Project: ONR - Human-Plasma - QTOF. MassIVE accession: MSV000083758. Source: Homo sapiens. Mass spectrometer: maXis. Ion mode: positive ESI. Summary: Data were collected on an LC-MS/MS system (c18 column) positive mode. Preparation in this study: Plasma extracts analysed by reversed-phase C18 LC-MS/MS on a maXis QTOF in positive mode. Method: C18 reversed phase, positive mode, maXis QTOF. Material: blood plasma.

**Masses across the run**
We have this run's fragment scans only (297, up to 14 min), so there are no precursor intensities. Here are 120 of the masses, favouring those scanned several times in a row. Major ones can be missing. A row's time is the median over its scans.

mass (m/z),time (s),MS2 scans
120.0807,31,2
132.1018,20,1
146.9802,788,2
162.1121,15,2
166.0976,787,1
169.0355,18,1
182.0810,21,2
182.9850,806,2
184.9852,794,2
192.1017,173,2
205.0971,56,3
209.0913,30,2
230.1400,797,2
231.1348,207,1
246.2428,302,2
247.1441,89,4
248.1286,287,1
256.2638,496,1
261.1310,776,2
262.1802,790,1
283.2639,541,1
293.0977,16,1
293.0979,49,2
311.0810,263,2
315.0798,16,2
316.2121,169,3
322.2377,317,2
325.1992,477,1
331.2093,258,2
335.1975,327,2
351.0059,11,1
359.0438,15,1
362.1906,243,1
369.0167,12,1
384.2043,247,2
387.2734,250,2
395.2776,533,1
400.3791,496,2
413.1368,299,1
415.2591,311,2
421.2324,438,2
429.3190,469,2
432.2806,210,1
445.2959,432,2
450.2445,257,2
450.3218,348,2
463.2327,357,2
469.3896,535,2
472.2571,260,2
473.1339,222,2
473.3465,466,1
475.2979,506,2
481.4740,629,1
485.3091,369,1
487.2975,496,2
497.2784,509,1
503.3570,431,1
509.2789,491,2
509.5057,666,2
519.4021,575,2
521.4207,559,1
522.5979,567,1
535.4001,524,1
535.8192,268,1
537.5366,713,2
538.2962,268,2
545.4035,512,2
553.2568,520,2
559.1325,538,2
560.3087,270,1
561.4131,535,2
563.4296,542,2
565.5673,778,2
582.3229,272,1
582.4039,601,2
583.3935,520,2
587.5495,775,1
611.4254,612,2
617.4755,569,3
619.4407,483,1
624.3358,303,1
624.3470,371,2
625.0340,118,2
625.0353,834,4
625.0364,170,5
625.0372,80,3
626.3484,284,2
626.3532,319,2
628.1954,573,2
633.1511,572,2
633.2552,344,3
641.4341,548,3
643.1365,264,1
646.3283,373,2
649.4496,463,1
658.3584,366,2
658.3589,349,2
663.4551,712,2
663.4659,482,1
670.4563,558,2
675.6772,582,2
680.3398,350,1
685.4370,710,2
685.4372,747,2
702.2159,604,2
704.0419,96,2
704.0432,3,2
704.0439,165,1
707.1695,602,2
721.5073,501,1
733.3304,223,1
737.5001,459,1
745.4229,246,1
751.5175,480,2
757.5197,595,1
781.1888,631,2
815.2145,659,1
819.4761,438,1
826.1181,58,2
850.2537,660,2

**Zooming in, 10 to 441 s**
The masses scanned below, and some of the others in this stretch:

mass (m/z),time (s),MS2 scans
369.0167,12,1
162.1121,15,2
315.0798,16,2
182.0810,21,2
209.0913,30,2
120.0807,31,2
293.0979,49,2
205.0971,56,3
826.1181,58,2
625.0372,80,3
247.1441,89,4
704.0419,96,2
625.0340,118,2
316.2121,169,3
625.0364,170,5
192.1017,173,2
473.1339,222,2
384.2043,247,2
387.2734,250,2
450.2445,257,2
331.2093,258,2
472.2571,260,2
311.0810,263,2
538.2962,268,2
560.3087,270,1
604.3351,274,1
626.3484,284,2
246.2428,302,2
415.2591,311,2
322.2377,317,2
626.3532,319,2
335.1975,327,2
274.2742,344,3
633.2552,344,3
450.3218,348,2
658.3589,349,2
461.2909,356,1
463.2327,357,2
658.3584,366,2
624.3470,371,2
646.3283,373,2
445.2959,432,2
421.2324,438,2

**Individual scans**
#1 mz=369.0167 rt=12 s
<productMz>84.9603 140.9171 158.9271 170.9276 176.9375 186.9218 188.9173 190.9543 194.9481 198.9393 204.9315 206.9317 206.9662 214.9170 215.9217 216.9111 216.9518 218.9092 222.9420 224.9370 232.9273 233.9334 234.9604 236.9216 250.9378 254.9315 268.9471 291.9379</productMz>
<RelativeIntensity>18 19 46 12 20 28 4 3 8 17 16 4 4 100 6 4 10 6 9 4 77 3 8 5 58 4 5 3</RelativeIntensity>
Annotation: Likely inorganic or metal-containing ion. Estimated probability 0.80.

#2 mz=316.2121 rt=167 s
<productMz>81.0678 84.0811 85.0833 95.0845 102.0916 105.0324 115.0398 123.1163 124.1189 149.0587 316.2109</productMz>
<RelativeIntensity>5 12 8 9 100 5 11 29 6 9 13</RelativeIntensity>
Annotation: Tentative composition C16H30NO5+. This spectrum alone may not be enough to confirm it. Estimated probability 0.81.
Peaks: 84.0811 = C5H10N+; 95.0845 = C7H11+; 102.0916 = C5H12NO+; 115.0398 = C5H7O3+; 123.1163 = C9H15+; 149.0587 = C9H9O2+; 316.2109 = precursor

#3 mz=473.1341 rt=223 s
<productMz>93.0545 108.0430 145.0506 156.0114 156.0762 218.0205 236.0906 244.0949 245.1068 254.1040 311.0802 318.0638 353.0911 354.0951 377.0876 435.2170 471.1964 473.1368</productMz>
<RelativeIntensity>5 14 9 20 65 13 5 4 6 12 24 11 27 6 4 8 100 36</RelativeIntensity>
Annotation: Likely formula C18H24N4O9S ([M+H]+, ion C18H25N4O9S+). Estimated probability 0.95.
Candidates for C18H24N4O9S [M+H]+, with the chance of each: COc1cc(NS(=O)(=O)c2ccc(NC3OC(CO)C(O)C(O)C3O)cc2)nc(OC)n1 (in silico): 0.21; other: 0.79
Peaks: 93.0545 = C3H9O3+; 108.0430 = C4H4N4+•; 145.0506 = C7H5N4+; 156.0114 = C6H6NO2S+; 156.0762 = C6H10N3O2+; 236.0906 = C12H14NO4+; 311.0802 = C12H15N4O4S+; 318.0638 = C12H16NO7S+; 473.1368 = precursor

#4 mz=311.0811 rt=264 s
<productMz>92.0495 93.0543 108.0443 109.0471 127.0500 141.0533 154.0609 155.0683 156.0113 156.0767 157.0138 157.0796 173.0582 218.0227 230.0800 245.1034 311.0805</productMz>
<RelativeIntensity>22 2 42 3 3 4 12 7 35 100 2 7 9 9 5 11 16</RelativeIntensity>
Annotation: Likely Sulfadimethoxine, COc1cc(NS(=O)(=O)c2ccc(N)cc2)nc(OC)n1 (C12H14N4O4S, [M+H]+). Estimated probability 0.79.
Candidates for C12H14N4O4S [M+H]+, with the chance of each: Sulfadimethoxine, COc1cc(NS(=O)(=O)c2ccc(N)cc2)nc(OC)n1: 0.79; sulphamoprine, COc1cc(OC)nc(NS(=O)(=O)c2ccc(N)cc2)n1: 0.09; Sulfadoxine, COc1ncnc(NS(=O)(=O)c2ccc(N)cc2)c1OC: 0.05; other: 0.07
Peaks: 92.0495 = C6H6N+; 108.0443 = C6H6NO+; 154.0609 = C6H8N3O2+; 156.0113 = C6H6NO2S+; 156.0767 = C6H10N3O2+; 218.0227 = C6H8N3O4S+; 245.1034 = C12H13N4O2+; 311.0805 = precursor

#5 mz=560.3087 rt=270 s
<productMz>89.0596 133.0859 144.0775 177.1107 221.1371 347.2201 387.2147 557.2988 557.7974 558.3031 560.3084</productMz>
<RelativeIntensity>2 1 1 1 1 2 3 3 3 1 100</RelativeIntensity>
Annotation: Fragments with one fitting formula: 133.0859 C6H13O3+, 89.0596 C4H9O2+.

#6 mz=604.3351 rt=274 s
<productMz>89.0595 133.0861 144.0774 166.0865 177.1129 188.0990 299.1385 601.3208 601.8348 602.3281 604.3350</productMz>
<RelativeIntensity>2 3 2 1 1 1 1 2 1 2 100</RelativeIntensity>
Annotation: Fragments with one fitting formula: 166.0865 C9H12NO2+, 133.0861 C6H13O3+, 89.0595 C4H9O2+.

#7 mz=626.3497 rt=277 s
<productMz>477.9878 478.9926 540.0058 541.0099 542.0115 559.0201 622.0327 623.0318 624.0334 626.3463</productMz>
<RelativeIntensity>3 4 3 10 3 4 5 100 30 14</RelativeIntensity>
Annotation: Tentative composition C32H52NO11+. This scan alone may not settle the call. Much of the strong signal is not assigned to this ion.

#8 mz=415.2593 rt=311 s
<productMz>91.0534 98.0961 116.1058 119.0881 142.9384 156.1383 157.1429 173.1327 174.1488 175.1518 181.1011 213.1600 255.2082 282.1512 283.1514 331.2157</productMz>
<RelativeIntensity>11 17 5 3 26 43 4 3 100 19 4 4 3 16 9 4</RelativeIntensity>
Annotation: Fragments with one fitting formula: 174.1488 C9H20NO2+, 156.1383 C9H18NO+, 98.0961 C6H12N+.

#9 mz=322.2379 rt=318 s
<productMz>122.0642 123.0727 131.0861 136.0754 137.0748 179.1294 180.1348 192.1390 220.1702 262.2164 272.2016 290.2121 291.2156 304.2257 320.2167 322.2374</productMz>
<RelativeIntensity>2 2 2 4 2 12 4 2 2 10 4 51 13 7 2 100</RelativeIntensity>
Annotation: Tentatively methyl 12-(5-hydroxy-6-methyl-2-pyridinyl)dodecanoate, COC(=O)CCCCCCCCCCCc1ccc(O)c(C)n1 or a related isomer (C19H31NO3, [M+H]+). Estimated probability 0.50.
Candidates for C19H31NO3 [M+H]+, with the chance of each: methyl 12-(5-hydroxy-6-methyl-2-pyridinyl)dodecanoate, COC(=O)CCCCCCCCCCCc1ccc(O)c(C)n1: 0.27; other: 0.73
Peaks: 136.0754 = C8H10NO+; 179.1294 = C11H17NO+•; 192.1390 = C12H18NO+; 262.2164 = C17H28NO+; 272.2016 = C18H26NO+; 290.2121 = C18H28NO2+; 304.2257 = C19H30NO2+; 322.2374 = precursor

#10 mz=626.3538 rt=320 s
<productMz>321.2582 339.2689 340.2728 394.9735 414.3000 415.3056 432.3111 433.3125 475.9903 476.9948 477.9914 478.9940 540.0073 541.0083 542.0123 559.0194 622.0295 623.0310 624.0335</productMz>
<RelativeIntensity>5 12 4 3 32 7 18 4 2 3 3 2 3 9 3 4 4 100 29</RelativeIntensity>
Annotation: Likely formula C32H51NO11 ([M+H]+, ion C32H52NO11+). Much of the strong signal is not assigned to this ion.

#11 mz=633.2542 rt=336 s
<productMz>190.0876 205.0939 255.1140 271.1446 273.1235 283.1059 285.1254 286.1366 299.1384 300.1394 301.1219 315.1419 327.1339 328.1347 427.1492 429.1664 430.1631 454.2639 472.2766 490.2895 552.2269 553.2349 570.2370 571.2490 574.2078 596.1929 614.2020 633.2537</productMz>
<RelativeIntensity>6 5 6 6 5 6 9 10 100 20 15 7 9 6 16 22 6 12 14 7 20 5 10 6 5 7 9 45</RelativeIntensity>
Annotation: Tentative composition C33H37N4O9+. This spectrum alone may not be enough to confirm it. Estimated probability 0.69.
Peaks: 271.1446 = C16H19N2O2+; 273.1235 = C15H17N2O3+; 299.1384 = C17H19N2O3+; 301.1219 = C21H17O2+; 327.1339 = C18H19N2O4+; 328.1347 = C10H22N3O9+; 427.1492 = C22H23N2O7+; 429.1664 = C22H25N2O7+; 574.2078 = C32H32NO9+; 633.2537 = precursor

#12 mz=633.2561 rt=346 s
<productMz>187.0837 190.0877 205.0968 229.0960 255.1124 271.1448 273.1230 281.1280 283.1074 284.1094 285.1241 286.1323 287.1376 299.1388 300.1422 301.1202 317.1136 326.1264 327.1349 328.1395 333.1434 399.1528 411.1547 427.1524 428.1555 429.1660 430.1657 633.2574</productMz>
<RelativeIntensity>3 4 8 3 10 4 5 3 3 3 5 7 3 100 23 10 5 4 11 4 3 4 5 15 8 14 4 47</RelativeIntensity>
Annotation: Tentative composition C33H37N4O9+. Estimated probability 0.66.
Peaks: 205.0968 = C11H13N2O2+; 255.1124 = C15H15N2O2+; 273.1230 = C15H17N2O3+; 285.1241 = C16H17N2O3+; 286.1323 = C19H16N3+; 299.1388 = C17H19N2O3+; 317.1136 = C16H17N2O5+; 327.1349 = C18H19N2O4+; 411.1547 = C22H23N2O6+; 429.1660 = C22H25N2O7+; 430.1657 = C26H24NO5+; 633.2574 = precursor

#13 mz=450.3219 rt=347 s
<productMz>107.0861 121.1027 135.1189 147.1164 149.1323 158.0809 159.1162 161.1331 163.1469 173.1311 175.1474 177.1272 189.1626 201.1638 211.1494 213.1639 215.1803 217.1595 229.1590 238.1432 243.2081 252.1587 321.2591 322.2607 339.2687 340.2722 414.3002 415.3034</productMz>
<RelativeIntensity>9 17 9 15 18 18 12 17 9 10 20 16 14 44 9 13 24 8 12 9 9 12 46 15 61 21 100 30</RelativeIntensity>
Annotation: Likely Glycoursodeoxycholic acid, CC(CCC(=O)NCC(=O)O)C1CCC2C3C(O)CC4CC(O)CCC4(C)C3CCC12C (C26H43NO5, [M+H]+). Estimated probability 0.84.
Candidates for C26H43NO5 [M+H]+, with the chance of each: Glycoursodeoxycholic acid, CC(CCC(=O)NCC(=O)O)C1CCC2C3C(O)CC4CC(O)CCC4(C)C3CCC12C: 0.84; glycodeoxycholic acid, CC(CCC(=O)NCC(=O)O)C1CCC2C3CCC4CC(O)CCC4(C)C3CC(O)C12C: 0.03; other: 0.13
Peaks: 107.0861 = C8H11+; 147.1164 = C11H15+; 149.1323 = C11H17+; 158.0809 = C7H12NO3+; 159.1162 = C12H15+; 161.1331 = C12H17+; 175.1474 = C13H19+; 177.1272 = C12H17O+; 201.1638 = C15H21+; 213.1639 = C16H21+; 229.1590 = C16H21O+; 238.1432 = C13H20NO3+; 252.1587 = C14H22NO3+; 339.2687 = C24H35O+; 414.3002 = C26H40NO3+

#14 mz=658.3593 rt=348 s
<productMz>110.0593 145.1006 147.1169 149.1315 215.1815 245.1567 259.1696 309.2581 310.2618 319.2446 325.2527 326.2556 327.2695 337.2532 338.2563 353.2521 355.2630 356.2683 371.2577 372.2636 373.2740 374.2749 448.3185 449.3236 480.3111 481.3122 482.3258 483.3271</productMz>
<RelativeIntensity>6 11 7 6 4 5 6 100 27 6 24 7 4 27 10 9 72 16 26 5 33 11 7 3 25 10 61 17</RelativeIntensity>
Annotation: Tentative composition C36H52NO10+. This scan alone may not settle the call. Estimated probability 0.74.
Candidates for C36H51NO10 [M+H]+, with the chance of each: CC(CCC(=O)Nc1ccc(OC2OC(C(=O)O)C(O)C(O)C2O)cc1)C1CCC2C3CCC4CC(O)CCC4(C)C3CC(=O)C12C (in silico): 0.11; other: 0.89
Peaks: 110.0593 = C6H8NO+; 145.1006 = C11H13+; 147.1169 = C11H15+; 149.1315 = C11H17+; 259.1696 = C17H23O2+; 309.2581 = C23H33+; 325.2527 = C23H33O+; 337.2532 = C24H33O+; 353.2521 = C17H37O7+; 355.2630 = C24H35O2+; 371.2577 = C24H35O3+; 373.2740 = C24H37O3+; 480.3111 = C30H42NO4+; 482.3258 = C30H44NO4+

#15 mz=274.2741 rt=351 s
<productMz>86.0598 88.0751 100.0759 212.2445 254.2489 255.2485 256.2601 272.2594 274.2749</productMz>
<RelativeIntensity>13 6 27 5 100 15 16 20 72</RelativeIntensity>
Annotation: Ion formula C16H36NO2+; adduct and structure open.

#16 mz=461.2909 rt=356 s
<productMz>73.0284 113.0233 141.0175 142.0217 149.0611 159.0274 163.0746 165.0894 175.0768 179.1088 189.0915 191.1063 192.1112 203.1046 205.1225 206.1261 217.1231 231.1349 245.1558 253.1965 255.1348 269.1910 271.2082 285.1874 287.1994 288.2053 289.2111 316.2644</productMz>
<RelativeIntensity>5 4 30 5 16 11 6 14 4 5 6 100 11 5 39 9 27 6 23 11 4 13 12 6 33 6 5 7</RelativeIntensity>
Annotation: Tentative composition C27H41O6+. This spectrum alone may not be enough to confirm it. Estimated probability 0.55.
Peaks: 73.0284 = C3H5O2+; 113.0233 = C5H5O3+; 141.0175 = C6H5O4+; 163.0746 = C10H11O2+; 189.0915 = C12H13O2+; 191.1063 = C12H15O2+; 205.1225 = C13H17O2+; 217.1231 = C14H17O2+; 269.1910 = C19H25O+; 287.1994 = C19H27O2+

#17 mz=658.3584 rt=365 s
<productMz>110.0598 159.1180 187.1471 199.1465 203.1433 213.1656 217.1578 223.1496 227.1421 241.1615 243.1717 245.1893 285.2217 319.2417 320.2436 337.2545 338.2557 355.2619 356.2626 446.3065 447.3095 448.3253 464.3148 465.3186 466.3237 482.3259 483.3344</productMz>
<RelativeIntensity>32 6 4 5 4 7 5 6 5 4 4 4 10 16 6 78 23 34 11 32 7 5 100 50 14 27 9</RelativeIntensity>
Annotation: Neutral losses: C6H8O6 to 482.3259. Fragments with one fitting formula: 110.0598 C6H8NO+.

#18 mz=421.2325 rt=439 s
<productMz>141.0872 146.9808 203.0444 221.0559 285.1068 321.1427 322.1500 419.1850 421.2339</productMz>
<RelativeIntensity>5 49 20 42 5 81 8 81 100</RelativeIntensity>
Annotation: Likely Tri(butoxyethyl)phosphate, CCCCOCCOP(=O)(OCCOCCCC)OCCOCCCC (C18H39O7P, [M+Na]+). Estimated probability 0.83. Class: Organic phosphoric acids and derivatives. This scan alone may not settle the call.
Candidates for C18H39O7P [M+Na]+, with the chance of each: Tri(butoxyethyl)phosphate, CCCCOCCOP(=O)(OCCOCCCC)OCCOCCCC: 0.83; other: 0.17
Peaks: 146.9808 = C2H5NaO4P+; 203.0444 = C6H13NaO4P+; 321.1427 = C12H27NaO6P+; 421.2339 = precursor

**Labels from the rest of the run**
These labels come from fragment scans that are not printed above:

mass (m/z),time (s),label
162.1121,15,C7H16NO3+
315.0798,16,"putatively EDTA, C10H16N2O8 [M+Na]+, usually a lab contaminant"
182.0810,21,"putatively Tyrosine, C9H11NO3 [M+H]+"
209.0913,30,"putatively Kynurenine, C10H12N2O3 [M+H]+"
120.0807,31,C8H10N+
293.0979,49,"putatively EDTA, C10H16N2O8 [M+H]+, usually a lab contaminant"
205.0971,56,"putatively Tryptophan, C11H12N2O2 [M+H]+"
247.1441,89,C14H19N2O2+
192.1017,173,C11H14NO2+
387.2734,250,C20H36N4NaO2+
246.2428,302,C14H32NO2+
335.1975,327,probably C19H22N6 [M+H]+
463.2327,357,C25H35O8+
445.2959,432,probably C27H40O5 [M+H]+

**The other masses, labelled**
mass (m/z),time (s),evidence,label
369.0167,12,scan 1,probably an inorganic or metal-containing ion
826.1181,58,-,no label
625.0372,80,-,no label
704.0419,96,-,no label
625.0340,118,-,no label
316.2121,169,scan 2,tentatively C16H30NO5+
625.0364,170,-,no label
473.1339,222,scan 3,probably C18H24N4O9S [M+H]+
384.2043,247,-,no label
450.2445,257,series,"likely an ethoxylated polymer, in a series 44.026 Da apart in neutral mass"
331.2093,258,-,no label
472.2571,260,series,"likely an ethoxylated polymer, in a series 44.026 Da apart in neutral mass"
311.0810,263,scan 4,"likely Sulfadimethoxine, C12H14N4O4S [M+H]+, often an added standard"
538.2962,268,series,"likely an ethoxylated polymer, in a series 44.026 Da apart in neutral mass"
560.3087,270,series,"likely an ethoxylated polymer, in a series 44.026 Da apart in neutral mass"
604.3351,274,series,"likely an ethoxylated polymer, in a series 44.026 Da apart in neutral mass"
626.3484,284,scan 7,"tentatively C32H52NO11+ (the spectrum may be mixed), in a PEG-type series, so probably a contaminant"
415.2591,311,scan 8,no label
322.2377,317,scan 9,"tentatively methyl 12-(5-hydroxy-6-methyl-2-pyridinyl)dodecanoate or an isomer, C19H31NO3 [M+H]+"
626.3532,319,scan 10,probably C32H51NO11 [M+H]+ (the spectrum may be mixed)
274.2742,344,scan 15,probably C16H36NO2+
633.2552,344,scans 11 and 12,tentatively C33H37N4O9+
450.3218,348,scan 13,"likely Glycoursodeoxycholic acid, C26H43NO5 [M+H]+"
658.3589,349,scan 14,tentatively C36H52NO10+
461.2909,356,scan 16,tentatively C27H41O6+
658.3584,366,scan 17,no label
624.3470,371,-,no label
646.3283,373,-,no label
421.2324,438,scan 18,"likely Tri(butoxyethyl)phosphate, C18H39O7P [M+Na]+, usually a lab contaminant"